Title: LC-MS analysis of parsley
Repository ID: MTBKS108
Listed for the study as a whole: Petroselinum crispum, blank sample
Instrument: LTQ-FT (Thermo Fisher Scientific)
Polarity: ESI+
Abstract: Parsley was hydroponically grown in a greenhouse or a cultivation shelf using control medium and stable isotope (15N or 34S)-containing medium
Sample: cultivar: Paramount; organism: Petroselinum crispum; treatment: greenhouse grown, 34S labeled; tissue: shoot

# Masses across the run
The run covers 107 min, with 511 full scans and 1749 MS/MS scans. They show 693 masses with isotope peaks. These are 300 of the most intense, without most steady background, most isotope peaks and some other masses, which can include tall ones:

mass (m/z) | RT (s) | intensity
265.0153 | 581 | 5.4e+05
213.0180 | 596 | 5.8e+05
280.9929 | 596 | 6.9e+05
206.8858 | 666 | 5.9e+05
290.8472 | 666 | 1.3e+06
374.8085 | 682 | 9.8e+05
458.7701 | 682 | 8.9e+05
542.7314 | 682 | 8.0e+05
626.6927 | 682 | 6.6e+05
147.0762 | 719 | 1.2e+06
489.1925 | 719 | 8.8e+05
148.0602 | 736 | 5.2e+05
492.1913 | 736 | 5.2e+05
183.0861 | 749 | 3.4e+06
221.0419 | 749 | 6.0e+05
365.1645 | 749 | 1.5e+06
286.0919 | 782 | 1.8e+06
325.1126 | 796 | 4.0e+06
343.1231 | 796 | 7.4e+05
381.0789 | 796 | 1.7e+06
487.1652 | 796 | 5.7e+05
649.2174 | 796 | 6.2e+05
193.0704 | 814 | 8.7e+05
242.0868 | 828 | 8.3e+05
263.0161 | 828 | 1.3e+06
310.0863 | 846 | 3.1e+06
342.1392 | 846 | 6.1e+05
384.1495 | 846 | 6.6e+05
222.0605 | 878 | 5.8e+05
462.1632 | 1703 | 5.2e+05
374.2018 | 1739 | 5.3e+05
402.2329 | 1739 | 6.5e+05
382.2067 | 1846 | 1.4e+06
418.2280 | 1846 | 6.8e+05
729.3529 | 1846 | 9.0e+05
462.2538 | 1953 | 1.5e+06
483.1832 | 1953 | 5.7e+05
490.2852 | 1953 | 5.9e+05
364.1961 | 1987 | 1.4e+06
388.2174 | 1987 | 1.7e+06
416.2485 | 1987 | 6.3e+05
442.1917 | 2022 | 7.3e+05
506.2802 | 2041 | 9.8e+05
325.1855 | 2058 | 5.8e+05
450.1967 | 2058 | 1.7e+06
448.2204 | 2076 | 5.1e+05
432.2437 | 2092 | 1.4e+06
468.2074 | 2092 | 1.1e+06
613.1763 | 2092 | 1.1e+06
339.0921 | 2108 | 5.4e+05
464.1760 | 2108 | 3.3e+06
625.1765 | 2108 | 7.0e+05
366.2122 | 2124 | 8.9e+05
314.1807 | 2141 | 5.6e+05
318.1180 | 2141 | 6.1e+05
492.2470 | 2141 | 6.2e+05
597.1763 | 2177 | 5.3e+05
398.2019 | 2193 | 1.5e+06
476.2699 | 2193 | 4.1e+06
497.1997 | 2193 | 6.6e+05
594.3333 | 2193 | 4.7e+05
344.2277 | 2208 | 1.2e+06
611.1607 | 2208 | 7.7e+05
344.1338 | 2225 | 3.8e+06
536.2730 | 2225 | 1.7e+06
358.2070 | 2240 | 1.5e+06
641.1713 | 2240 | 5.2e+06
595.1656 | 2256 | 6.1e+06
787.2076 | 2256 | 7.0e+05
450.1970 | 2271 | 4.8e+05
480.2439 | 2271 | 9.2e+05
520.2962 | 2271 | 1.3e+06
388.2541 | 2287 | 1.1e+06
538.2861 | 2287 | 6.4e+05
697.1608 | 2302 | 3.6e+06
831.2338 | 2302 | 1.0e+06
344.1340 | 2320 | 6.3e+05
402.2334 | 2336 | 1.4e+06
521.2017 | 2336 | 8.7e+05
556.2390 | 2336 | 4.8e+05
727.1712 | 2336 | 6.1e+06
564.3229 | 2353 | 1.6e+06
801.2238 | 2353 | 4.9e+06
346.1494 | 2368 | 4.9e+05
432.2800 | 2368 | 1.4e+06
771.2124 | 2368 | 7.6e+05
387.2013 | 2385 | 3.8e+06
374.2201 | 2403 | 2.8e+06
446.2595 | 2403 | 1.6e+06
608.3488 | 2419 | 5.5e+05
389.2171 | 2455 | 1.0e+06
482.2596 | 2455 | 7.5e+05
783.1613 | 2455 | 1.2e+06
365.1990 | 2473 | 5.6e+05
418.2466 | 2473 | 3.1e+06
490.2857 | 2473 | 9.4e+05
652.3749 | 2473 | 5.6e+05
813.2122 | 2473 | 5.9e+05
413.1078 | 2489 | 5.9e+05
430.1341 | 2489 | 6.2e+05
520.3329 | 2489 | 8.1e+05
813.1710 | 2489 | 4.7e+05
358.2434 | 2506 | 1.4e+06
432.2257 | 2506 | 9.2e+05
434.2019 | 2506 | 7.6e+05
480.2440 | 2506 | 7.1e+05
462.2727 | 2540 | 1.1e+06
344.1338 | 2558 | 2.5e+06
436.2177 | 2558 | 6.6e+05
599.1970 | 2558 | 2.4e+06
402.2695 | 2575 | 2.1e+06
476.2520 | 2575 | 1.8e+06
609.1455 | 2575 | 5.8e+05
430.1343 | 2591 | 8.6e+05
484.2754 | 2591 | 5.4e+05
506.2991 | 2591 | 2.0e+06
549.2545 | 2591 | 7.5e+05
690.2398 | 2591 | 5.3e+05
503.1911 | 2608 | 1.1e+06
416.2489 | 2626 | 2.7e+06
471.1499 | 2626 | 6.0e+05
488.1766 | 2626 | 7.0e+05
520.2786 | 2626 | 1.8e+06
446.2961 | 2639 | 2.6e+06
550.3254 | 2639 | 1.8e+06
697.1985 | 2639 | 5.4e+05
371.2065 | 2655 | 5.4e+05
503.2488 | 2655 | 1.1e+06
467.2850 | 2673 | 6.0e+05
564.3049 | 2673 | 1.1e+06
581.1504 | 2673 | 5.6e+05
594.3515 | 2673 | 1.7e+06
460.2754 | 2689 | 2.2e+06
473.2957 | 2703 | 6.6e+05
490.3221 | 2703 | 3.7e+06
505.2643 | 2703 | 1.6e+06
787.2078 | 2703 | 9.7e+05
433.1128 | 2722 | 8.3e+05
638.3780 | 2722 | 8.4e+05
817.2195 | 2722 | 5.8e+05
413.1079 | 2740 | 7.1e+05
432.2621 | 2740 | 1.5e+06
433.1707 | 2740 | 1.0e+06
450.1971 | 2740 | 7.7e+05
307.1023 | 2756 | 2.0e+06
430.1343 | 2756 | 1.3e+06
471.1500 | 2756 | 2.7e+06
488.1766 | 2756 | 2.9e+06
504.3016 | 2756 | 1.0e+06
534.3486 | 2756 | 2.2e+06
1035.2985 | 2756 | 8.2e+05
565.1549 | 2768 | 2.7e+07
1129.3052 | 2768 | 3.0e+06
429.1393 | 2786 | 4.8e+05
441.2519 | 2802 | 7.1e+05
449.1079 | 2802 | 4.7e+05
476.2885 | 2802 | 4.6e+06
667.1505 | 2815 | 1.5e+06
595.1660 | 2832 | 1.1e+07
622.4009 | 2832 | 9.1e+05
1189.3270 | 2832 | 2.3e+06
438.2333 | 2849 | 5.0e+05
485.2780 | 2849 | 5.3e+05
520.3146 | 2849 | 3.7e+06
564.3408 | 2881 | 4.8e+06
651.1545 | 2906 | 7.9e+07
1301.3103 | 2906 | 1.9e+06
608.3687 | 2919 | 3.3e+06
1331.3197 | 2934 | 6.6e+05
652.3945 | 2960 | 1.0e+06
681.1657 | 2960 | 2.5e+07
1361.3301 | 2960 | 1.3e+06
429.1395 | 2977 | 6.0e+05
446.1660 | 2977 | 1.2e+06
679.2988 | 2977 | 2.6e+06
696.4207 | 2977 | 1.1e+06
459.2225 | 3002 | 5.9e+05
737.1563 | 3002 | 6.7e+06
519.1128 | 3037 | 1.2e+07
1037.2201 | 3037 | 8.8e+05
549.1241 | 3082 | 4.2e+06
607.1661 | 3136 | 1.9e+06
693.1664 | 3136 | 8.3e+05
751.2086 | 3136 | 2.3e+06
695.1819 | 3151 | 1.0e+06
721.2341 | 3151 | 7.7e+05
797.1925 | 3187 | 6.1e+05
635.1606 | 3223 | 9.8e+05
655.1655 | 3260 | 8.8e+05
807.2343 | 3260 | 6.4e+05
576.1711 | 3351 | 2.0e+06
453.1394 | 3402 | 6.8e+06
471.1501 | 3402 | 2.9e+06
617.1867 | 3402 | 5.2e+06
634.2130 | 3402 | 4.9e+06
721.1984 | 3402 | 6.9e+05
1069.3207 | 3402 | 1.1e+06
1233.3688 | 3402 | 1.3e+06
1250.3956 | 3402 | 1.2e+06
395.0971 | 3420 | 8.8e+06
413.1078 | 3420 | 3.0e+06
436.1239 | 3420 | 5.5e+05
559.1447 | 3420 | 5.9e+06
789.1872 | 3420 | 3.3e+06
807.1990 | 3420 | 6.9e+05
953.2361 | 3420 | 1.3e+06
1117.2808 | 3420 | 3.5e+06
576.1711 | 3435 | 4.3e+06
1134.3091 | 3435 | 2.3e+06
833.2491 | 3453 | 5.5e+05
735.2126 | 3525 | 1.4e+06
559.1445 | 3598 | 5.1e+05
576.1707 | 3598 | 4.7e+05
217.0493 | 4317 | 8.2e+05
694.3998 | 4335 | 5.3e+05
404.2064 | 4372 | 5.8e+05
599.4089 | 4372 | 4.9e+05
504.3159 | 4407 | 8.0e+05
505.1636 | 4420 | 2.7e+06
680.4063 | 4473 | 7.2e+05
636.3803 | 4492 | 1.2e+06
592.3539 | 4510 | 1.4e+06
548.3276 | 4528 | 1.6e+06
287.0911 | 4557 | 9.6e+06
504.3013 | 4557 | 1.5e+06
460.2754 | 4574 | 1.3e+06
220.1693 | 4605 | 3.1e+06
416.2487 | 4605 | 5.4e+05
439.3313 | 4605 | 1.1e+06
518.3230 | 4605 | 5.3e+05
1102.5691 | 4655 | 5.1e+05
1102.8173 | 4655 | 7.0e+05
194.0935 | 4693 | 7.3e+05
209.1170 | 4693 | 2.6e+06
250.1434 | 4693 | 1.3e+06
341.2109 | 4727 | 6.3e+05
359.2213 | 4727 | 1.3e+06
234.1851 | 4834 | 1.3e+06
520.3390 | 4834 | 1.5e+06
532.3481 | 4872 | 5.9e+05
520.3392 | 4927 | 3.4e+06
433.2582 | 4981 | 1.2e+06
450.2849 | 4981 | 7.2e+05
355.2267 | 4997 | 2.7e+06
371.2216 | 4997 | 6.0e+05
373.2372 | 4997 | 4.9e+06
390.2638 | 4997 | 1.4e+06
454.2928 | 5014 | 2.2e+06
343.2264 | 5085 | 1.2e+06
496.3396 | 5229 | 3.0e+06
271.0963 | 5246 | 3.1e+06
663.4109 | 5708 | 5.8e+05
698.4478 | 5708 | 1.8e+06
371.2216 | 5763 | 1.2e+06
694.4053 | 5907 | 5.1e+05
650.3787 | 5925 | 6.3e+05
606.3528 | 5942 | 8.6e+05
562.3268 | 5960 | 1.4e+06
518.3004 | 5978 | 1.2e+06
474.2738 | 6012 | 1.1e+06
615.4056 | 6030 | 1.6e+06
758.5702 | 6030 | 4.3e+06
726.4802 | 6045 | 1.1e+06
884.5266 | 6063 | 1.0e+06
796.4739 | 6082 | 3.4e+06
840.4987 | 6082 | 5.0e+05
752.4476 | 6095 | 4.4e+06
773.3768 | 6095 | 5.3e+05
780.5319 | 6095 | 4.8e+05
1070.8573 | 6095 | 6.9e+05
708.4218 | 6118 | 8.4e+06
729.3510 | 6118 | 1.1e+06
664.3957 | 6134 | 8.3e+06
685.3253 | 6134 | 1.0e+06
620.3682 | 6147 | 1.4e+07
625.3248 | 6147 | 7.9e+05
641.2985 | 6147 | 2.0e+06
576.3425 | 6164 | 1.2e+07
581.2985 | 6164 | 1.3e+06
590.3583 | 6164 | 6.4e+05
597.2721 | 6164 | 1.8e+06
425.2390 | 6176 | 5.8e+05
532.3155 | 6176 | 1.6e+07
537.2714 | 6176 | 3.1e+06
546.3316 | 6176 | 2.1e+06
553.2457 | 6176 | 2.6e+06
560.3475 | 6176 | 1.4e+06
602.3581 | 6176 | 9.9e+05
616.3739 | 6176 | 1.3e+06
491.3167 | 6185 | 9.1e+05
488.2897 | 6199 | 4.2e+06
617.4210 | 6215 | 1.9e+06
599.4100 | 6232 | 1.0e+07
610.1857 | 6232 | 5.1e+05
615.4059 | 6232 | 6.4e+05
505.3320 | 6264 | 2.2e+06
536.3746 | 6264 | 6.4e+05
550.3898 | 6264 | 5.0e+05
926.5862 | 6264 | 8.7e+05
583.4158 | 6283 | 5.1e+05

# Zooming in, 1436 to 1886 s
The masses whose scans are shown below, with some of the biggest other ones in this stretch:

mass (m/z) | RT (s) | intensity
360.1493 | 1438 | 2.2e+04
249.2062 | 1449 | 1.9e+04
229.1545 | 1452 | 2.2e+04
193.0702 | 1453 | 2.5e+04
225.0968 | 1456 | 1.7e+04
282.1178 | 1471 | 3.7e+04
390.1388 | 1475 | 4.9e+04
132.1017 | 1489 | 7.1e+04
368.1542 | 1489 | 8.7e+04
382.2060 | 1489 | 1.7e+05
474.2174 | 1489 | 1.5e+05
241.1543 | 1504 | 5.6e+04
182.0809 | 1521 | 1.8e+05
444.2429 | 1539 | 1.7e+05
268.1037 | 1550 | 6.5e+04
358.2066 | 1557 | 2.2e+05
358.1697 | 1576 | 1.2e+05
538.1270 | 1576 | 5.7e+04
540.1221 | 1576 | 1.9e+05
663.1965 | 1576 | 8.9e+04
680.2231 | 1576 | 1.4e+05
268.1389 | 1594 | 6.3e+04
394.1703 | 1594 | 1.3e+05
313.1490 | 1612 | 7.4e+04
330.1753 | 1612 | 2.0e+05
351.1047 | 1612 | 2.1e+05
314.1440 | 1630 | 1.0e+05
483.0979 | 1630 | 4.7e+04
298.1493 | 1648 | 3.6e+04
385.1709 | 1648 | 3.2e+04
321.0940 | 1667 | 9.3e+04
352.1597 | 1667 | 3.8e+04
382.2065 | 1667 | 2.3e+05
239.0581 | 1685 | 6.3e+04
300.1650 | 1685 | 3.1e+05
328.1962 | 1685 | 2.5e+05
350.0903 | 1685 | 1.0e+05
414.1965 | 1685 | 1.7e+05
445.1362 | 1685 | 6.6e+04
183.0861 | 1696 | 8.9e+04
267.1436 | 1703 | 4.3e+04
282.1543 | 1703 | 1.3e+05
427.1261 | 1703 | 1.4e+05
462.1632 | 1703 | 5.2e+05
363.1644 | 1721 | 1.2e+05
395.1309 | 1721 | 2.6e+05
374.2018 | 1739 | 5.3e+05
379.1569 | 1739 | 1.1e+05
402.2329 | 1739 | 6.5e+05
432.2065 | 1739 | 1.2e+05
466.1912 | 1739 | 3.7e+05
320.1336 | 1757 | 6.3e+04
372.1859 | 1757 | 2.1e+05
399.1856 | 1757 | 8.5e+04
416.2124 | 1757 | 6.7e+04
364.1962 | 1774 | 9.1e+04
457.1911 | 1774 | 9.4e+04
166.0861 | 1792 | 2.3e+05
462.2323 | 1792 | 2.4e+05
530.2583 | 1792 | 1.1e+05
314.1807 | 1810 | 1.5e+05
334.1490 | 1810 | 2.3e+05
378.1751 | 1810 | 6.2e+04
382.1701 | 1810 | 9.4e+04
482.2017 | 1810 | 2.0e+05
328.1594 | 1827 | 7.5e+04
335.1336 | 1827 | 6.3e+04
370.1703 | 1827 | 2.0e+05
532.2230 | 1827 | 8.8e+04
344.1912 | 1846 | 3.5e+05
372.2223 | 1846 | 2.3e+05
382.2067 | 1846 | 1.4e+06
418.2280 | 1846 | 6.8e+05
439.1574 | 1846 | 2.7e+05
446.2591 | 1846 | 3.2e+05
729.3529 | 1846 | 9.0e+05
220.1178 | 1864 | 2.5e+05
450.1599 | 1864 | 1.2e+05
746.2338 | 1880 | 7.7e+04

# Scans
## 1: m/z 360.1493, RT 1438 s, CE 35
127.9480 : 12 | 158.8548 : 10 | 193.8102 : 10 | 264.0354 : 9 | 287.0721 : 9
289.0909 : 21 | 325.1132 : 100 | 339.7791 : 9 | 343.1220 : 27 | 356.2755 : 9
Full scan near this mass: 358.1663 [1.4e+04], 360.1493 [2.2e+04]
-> Assigned product ions: 343.1220 C12H23O11+, 325.1132 C12H21O10+, 289.0909 C12H17O8+. Tentative composition C12H26NO11+. Confidence 0.89.

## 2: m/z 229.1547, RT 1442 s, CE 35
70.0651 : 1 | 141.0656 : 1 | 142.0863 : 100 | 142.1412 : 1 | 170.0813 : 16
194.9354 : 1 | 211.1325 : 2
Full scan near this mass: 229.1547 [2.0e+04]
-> Assigned product ions: 170.0813 C8H12NO3+, 142.0863 C7H12NO2+. Tentative composition C11H21N2O3+. Confidence 0.77.

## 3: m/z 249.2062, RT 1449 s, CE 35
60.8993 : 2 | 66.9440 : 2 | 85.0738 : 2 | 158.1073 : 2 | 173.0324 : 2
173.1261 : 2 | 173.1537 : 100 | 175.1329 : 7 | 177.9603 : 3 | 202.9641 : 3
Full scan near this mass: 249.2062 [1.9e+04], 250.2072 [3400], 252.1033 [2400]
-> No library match. Candidate ion formulas, none certain: C13H29O4+ 0.18.

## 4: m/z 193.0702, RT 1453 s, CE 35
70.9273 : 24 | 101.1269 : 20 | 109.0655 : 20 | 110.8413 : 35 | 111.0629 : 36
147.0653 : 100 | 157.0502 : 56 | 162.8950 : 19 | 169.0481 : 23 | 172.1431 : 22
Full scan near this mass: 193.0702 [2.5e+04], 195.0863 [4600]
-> Fragment formulas: 157.0502 C7H9O4+, 147.0653 C6H11O4+. Tentative composition C7H13O6+. Some main peaks are unassigned, so the spectrum may be mixed.

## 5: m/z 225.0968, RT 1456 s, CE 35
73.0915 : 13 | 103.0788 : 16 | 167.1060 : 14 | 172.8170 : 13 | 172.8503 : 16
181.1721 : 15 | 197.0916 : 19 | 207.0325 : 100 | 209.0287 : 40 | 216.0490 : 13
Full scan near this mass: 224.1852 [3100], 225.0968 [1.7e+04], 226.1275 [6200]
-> Tentative composition C8H17O7+. Another ion of the same compound would help confirm this. Some main peaks are unassigned, so the spectrum may be mixed.

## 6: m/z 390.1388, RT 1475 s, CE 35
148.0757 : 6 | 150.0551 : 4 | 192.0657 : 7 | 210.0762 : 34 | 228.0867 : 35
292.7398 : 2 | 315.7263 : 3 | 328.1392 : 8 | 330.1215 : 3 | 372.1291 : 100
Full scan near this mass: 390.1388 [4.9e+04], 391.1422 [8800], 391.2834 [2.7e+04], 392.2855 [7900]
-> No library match. Formula: undetermined. Mass differences fit H2O to 372.1291, C6H10O5 to 228.0867, C6H12O6 to 210.0762.

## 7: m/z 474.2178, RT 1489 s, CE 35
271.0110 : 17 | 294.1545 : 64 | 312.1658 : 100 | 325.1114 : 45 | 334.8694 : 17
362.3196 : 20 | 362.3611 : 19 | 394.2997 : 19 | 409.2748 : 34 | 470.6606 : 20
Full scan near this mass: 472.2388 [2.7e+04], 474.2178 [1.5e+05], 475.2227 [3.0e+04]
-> Assigned product ions: 312.1658 C12H26NO8+, 294.1545 C12H24NO7+. Tentative composition C18H36NO13+. Some main peaks are unassigned, so the spectrum may be mixed.

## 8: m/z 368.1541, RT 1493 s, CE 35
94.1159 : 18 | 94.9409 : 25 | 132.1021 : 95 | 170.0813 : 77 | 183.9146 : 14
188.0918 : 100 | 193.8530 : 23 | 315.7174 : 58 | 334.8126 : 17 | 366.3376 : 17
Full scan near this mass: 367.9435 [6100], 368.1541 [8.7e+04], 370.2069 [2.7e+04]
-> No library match. Candidate ion formulas, none certain: C14H26NO10+ 0.09. Mass differences fit C6H12O6 to 188.0918.

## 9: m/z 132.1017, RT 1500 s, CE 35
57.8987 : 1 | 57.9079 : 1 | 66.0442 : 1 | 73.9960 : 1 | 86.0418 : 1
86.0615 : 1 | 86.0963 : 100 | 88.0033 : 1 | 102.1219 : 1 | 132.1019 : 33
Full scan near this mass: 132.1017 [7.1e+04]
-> C6H14NO2+; most likely C6H13NO2 as [M+H]+. No structure assigned. Confidence 0.89.
Possible structures for C6H13NO2 [M+H]+ (probability):
- Isoleucine, CCC(C)C(N)C(=O)O, p=0.15
- Leucine, CC(C)CC(N)C(=O)O, p=0.06
- 3-aminopentan-3-yl formate, CCC(N)(CC)OC=O, p=0.03
- not listed, p=0.76

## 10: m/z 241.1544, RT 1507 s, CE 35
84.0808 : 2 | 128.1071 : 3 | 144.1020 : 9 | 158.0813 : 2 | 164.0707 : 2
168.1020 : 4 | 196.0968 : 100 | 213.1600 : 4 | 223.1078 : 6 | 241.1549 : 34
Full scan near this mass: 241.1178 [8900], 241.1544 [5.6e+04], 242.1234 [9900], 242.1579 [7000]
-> Peaks explained: 196.0968 C10H14NO3+, 144.1020 C7H14NO2+. Ion formula C12H21N2O3+; adduct and structure open. Confidence 0.95.

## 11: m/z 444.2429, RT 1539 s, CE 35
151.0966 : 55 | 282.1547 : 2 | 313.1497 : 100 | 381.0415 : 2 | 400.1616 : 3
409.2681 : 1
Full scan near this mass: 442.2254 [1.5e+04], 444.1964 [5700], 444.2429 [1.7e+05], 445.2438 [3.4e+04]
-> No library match. Candidate ion formulas, none certain: C18H38NO11+ 0.72. The first would be C18H34O11 as [M+NH4]+. Assuming C18H38NO11+: fragment formulas: 313.1497 C12H25O9+, 151.0966 C6H15O4+.

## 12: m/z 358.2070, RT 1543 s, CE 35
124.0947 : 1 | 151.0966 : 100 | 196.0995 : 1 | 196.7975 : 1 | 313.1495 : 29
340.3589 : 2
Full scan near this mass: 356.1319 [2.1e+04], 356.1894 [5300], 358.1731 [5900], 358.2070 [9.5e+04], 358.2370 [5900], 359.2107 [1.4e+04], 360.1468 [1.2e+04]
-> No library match. Candidate ion formulas, none certain: C14H32NO9+ 0.79. Assuming C14H32NO9+: assigned ions: 313.1495 C12H25O9+, 151.0966 C6H15O4+. Mass differences fit C2H7N to 313.1495.

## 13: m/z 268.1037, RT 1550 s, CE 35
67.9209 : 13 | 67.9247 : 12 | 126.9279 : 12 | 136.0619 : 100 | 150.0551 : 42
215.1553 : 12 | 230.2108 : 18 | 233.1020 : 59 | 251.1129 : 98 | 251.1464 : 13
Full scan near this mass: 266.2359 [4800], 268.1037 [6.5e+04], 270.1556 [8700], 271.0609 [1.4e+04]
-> Peaks explained: 150.0551 C8H8NO2+, 136.0619 C5H6N5+. Tentative composition C10H14N5O4+. Some main peaks are unassigned, so the spectrum may be mixed.

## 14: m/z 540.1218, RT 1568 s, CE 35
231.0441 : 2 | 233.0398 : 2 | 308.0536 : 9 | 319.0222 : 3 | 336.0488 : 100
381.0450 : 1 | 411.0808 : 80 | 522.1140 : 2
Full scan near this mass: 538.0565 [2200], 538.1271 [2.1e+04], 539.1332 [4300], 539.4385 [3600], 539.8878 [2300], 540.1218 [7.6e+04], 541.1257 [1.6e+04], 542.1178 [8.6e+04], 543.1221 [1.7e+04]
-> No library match. Candidate ion formulas, none certain: C18H27N3O14P+ 0.14. Mass differences fit C5H7NO3 to 411.0808.

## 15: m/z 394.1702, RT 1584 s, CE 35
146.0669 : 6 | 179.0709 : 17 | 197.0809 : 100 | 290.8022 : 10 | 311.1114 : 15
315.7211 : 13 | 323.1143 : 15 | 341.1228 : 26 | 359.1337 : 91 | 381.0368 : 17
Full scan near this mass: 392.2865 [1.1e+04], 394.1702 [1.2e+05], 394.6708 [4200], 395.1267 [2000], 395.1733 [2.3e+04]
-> Peaks explained: 359.1337 C16H23O9+, 341.1228 C16H21O8+, 197.0809 C10H13O4+. Tentatively loganic acid, CC1C(O)CC2C(C(=O)O)=COC(OC3OC(CO)C(O)C(O)C3O)C21 or a related isomer (C16H24O10, [M+NH4]+). Confidence 0.62. Class: Prenol lipids.

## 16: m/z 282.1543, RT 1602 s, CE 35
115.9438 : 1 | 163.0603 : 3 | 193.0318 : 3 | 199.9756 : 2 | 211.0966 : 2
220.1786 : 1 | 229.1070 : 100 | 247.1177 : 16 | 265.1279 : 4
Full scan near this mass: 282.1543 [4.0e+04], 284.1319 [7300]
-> Assigned product ions: 247.1177 C11H19O6+, 229.1070 C11H17O5+. Ion formula C11H24NO7+; adduct and structure open. Confidence 0.99.

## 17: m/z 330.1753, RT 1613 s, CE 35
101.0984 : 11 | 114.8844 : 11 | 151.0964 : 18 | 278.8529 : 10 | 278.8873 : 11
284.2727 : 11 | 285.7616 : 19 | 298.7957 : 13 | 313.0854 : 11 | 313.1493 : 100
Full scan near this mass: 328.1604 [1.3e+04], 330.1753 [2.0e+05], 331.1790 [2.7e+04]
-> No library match. Candidate ion formulas, none certain: C12H28NO9+ 0.46. Mass differences fit NH3 to 313.1493.

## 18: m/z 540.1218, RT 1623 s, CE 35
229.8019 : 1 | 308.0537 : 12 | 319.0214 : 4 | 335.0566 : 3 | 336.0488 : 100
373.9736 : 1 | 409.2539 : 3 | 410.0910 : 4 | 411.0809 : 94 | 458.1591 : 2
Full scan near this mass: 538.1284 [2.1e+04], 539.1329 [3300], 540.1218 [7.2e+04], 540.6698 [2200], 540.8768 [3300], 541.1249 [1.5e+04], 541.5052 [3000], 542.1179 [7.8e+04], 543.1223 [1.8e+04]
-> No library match. Candidate ion formulas, none certain: C29H22N3O6S+ 0.11. Mass differences fit C5H7NO3 to 411.0809.

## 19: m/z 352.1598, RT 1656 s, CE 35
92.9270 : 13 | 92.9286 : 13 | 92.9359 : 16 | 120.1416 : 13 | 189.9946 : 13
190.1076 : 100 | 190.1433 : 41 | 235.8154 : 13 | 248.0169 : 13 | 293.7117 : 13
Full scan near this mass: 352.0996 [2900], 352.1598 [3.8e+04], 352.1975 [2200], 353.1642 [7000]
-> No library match. Candidate ion formulas, none certain: C14H26NO9+ 0.10. Mass differences fit C6H10O5 to 190.1076.

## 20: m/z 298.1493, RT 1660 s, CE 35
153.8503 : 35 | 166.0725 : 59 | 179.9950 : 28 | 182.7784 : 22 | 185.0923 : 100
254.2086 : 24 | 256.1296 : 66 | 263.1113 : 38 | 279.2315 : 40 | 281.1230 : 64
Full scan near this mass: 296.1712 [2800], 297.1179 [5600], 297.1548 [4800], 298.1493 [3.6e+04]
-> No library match. Formula: undetermined. Mass differences fit NH3 to 281.1230, H2O + NH3 to 263.1113.

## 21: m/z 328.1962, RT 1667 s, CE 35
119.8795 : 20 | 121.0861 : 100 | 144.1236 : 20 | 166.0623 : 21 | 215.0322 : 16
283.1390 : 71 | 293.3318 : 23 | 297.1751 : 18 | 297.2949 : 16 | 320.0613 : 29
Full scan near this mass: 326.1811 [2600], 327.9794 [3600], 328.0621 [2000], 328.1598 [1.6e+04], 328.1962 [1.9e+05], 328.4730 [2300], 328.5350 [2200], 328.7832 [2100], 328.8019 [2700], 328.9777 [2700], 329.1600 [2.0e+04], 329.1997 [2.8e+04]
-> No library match. Candidate ion formulas, none certain: C13H30NO8+ 0.15. Mass differences fit C2H7N to 283.1390.

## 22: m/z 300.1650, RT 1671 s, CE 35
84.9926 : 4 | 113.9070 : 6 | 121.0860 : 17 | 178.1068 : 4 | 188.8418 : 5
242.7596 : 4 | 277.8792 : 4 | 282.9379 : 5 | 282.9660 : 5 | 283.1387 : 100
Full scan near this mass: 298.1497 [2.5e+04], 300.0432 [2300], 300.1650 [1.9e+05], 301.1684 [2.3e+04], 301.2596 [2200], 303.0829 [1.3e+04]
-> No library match. Candidate ion formulas, none certain: C11H26NO8+ 0.85. Assuming C11H26NO8+: fragments: 283.1387 C11H23O8+, 178.1068 C7H16NO4+, 121.0860 C5H13O3+. Mass differences fit NH3 to 283.1387.

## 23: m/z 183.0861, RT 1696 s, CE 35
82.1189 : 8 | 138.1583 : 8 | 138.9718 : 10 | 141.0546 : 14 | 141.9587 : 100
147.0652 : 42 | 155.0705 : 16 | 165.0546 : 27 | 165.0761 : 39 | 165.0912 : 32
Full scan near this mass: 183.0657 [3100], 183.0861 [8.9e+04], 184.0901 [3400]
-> Assigned ions: 165.0761 C6H13O5+, 147.0652 C6H11O4+. Ion formula C6H15O6+; adduct and structure open. Some main peaks are unassigned, so the spectrum may be mixed.

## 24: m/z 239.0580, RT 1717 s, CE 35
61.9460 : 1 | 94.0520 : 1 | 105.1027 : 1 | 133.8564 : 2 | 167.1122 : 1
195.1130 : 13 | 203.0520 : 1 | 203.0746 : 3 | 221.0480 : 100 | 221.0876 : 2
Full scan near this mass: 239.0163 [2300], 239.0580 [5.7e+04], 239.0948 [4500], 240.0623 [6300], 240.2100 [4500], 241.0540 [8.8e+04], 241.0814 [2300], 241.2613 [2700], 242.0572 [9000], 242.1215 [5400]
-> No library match. Candidate ion formulas, none certain: C11H12ClN2O2+ 0.58; C8H15O6S+ 0.21. The first would be C11H11ClN2O2 as [M+H]+. Mass differences fit H2O to 221.0480.

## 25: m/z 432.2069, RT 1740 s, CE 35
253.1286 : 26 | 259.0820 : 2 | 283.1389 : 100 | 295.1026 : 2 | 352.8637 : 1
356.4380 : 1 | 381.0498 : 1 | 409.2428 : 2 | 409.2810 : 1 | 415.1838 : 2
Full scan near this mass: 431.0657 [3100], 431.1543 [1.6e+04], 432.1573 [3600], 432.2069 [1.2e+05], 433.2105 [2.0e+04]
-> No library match. Formula: undetermined.

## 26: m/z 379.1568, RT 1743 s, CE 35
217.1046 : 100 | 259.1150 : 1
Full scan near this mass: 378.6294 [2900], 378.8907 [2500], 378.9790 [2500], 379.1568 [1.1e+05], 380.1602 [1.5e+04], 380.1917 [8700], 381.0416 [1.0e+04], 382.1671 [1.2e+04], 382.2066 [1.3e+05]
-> Tentative composition C14H28NaO10+. Confidence 0.66.

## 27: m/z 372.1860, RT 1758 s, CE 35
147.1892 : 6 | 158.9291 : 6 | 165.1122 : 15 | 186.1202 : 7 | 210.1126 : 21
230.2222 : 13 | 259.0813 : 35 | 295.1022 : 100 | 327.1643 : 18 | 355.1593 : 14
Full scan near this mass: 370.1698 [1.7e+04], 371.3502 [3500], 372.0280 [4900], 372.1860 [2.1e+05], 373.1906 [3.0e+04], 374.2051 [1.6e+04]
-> Peaks explained: 295.1022 C11H19O9+, 259.0813 C11H15O7+, 210.1126 C11H16NO3+. Tentative composition C14H30NO10+. Confidence 0.57.

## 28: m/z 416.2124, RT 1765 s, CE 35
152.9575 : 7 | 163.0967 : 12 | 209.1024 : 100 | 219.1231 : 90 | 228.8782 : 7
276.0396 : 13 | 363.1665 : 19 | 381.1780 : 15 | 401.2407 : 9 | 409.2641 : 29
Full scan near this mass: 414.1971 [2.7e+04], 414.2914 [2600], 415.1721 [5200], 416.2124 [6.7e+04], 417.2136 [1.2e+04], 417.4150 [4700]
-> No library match. Candidate ion formulas, none certain: C16H34NO11+ 0.33.

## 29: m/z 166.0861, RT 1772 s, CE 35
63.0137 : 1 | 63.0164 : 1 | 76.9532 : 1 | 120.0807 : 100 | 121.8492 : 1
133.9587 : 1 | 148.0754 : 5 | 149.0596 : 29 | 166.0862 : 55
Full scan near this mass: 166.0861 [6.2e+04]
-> Assigned product ions: 149.0596 C9H9O2+, 120.0807 C8H10N+. [M+H]+ of C9H11NO2: Phenylalanine, NC(Cc1ccccc1)C(=O)O. Confidence 0.96.
Possible structures for C9H11NO2 [M+H]+ (probability):
- Phenylalanine, NC(Cc1ccccc1)C(=O)O, p=0.96
- not listed, p=0.04

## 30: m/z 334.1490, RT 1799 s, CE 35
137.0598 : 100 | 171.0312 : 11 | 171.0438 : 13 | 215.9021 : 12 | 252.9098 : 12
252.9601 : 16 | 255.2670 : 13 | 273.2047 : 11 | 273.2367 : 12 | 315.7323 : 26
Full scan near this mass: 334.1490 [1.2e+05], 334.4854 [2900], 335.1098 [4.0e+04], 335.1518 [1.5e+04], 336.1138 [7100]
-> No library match. Candidate ion formulas, none certain: C14H24NO8+ 0.11.

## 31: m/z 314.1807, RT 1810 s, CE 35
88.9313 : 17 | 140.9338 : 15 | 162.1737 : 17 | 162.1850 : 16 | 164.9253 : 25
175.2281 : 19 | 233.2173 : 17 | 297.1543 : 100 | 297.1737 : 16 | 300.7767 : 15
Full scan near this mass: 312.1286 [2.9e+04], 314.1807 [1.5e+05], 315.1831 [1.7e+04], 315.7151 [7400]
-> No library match. Candidate ion formulas, none certain: C12H28NO8+ 0.32. Mass differences fit NH3 to 297.1543.

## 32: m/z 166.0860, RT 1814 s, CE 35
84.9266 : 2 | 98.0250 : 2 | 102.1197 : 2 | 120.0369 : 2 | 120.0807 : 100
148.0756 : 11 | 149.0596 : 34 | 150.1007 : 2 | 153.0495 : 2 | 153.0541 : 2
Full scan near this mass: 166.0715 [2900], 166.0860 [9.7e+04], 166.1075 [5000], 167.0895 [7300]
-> Assigned product ions: 149.0596 C9H9O2+, 148.0756 C9H10NO+, 120.0807 C8H10N+. Ion formula C9H12NO2+; adduct and structure open. Confidence 1.00.

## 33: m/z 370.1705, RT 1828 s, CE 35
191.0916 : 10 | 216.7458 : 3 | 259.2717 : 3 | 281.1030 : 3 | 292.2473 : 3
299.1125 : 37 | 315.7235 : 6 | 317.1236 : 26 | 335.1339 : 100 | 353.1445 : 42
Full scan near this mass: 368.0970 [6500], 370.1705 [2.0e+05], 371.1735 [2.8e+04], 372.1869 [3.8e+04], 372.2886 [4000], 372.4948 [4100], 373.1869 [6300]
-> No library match. Formula: undetermined. Mass differences fit NH3 to 353.1445, H2O + NH3 to 335.1339.

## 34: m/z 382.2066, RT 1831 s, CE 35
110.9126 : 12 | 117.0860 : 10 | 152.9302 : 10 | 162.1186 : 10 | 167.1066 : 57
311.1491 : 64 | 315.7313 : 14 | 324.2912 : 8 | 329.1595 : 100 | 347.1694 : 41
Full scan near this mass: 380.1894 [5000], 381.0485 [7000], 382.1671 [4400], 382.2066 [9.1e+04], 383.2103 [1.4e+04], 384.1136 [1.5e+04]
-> Fragment formulas: 347.1694 C16H27O8+, 329.1595 C16H25O7+, 311.1491 C16H23O6+, 167.1066 C10H15O2+. Tentative composition C16H32NO9+. Confidence 0.79.

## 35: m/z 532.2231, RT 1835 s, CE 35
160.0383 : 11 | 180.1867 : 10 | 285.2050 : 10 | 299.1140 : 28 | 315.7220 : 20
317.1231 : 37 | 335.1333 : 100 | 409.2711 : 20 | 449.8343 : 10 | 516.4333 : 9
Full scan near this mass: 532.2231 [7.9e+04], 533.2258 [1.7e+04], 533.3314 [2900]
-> Peaks explained: 335.1333 C14H23O9+, 285.2050 C16H29O4+. Tentative composition C20H38NO15+.

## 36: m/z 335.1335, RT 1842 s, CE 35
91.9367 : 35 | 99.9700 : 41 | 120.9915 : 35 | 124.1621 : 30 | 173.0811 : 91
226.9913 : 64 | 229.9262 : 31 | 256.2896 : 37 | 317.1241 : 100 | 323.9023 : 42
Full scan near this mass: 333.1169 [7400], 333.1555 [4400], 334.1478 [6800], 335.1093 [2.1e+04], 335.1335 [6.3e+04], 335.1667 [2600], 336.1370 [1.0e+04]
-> Comes out with scan 35, whose fragments include this mass, so it may be a piece broken off in the ion source. From this scan alone: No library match. Formula: undetermined. Mass differences fit H2O to 317.1241, C6H10O5 to 173.0811.

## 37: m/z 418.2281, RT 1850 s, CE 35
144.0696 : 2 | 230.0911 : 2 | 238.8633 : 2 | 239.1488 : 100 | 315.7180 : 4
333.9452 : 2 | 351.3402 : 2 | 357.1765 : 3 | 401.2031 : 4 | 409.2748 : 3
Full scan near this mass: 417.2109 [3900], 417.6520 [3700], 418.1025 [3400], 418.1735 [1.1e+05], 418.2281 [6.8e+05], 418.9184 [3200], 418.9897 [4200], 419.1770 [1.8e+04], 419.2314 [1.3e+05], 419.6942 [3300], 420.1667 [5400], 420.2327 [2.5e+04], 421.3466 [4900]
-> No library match. Candidate ion formulas, none certain: C16H36NO11+ 0.38.

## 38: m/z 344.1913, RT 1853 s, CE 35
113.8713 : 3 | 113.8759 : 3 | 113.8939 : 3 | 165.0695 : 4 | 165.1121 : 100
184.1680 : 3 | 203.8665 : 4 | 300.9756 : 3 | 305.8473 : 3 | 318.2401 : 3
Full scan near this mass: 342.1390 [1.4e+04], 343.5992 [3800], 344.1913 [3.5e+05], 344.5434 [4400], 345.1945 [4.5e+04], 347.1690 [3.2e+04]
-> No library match. Candidate ion formulas, none certain: C13H30NO9+ 0.09.

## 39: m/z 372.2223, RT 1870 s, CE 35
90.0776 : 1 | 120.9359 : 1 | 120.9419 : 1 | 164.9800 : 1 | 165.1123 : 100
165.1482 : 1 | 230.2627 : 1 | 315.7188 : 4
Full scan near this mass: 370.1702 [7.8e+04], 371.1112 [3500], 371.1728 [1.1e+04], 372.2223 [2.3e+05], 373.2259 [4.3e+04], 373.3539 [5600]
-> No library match. Candidate ion formulas, none certain: C15H34NO9+ 0.44.

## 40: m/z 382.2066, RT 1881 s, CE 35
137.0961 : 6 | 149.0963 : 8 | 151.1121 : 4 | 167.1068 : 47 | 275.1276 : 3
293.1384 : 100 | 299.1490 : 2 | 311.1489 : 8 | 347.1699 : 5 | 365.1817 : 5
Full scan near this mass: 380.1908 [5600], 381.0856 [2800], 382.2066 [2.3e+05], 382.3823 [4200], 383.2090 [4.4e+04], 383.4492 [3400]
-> Assigned product ions: 293.1384 C16H21O5+, 167.1068 C10H15O2+. C16H32NO9+; most likely C16H28O9 as [M+NH4]+. No structure assigned. Confidence 0.94.

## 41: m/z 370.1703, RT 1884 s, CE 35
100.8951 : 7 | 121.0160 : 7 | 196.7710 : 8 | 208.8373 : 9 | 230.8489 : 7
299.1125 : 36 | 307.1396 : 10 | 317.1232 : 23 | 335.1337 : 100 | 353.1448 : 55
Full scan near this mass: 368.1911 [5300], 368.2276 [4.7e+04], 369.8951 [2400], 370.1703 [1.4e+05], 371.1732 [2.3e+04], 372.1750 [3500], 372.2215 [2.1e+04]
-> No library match. Formula: undetermined. Mass differences fit NH3 to 353.1448, H2O + NH3 to 335.1337.

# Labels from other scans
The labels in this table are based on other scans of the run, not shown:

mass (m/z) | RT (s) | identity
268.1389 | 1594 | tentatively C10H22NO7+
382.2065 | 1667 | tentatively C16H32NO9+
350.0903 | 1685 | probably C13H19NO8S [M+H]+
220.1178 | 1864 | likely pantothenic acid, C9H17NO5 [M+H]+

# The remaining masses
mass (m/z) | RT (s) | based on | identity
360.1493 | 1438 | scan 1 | tentatively C12H26NO11+
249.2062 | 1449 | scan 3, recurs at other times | unassigned (perhaps background, or a peak's tail)
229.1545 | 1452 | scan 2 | tentatively C11H21N2O3+
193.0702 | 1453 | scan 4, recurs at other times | tentatively C7H13O6+ (the spectrum may be mixed) (perhaps background, or a peak's tail)
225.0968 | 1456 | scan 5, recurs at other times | tentatively C8H17O7+ (the spectrum may be mixed) (perhaps background, or a peak's tail)
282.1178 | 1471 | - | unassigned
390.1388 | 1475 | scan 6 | unassigned
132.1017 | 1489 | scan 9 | probably C6H13NO2 [M+H]+
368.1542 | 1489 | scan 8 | unassigned
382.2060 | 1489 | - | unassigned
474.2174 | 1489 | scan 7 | tentatively C18H36NO13+ (the spectrum may be mixed)
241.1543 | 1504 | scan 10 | C12H21N2O3+
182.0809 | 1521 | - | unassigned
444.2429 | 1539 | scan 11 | unassigned
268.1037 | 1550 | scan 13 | tentatively C10H14N5O4+ (the spectrum may be mixed)
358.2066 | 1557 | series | likely an ethoxylated polymer, one of a series with steps of C2H4O
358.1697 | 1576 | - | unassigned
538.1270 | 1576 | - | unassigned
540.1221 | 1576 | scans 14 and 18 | unassigned
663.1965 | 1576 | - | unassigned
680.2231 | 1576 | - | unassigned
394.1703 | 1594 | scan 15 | tentatively loganic acid or an isomer, C16H24O10 [M+NH4]+
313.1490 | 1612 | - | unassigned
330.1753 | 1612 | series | likely an ethoxylated polymer, one of a series with steps of C2H4O
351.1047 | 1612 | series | likely an ethoxylated polymer, one of a series with steps of C2H4O
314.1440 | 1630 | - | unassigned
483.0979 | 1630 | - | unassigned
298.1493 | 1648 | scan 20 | unassigned
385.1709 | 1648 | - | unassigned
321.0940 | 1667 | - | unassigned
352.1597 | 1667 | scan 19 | unassigned
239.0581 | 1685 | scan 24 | unassigned
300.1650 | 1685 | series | likely an ethoxylated polymer, one of a series with steps of C2H4O
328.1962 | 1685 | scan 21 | unassigned
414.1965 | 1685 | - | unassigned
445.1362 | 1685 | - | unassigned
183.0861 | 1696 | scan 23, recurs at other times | probably C6H15O6+ (the spectrum may be mixed) (perhaps background, or a peak's tail)
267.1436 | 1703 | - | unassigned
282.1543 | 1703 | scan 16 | C11H24NO7+
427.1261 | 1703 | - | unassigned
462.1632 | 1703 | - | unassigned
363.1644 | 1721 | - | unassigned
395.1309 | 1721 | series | likely an ethoxylated polymer, one of a series with steps of C2H4O
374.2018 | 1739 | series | likely an ethoxylated polymer, one of a series with steps of C2H4O
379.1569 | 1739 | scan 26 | tentatively C14H28NaO10+
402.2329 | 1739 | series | likely an ethoxylated polymer, one of a series with steps of C2H4O
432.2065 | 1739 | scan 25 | unassigned
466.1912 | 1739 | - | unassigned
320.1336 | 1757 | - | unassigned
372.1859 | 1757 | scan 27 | tentatively C14H30NO10+
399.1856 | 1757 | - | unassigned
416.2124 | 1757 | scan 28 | unassigned
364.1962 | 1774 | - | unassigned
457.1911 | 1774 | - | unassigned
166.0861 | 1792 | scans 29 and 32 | Phenylalanine, C9H11NO2 [M+H]+
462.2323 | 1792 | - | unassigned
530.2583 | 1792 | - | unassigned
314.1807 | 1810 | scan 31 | unassigned
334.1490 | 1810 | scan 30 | unassigned
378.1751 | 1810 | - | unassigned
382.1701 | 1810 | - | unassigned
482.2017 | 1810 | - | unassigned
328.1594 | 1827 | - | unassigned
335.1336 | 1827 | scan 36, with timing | probably an in-source fragment of the molecule that gives 532.2230 (tentatively C20H38NO15+)
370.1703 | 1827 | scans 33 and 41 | unassigned
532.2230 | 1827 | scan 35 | tentatively C20H38NO15+
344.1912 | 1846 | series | likely an ethoxylated polymer, one of a series with steps of C2H4O
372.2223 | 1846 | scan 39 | unassigned
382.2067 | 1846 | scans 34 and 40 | probably C16H28O9 [M+NH4]+
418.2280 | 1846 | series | likely an ethoxylated polymer, one of a series with steps of C2H4O
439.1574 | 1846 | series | likely an ethoxylated polymer, one of a series with steps of C2H4O
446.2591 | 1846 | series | likely an ethoxylated polymer, one of a series with steps of C2H4O
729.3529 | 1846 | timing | probably [2M+H]+ of the molecule that gives 382.2067 (C16H28O9)
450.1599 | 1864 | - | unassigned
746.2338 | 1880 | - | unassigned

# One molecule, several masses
- At 1846 s, 2 masses probably come from one molecule, C16H28O9: 382.2067 [M+NH4]+ and 729.3529 [2M+H]+.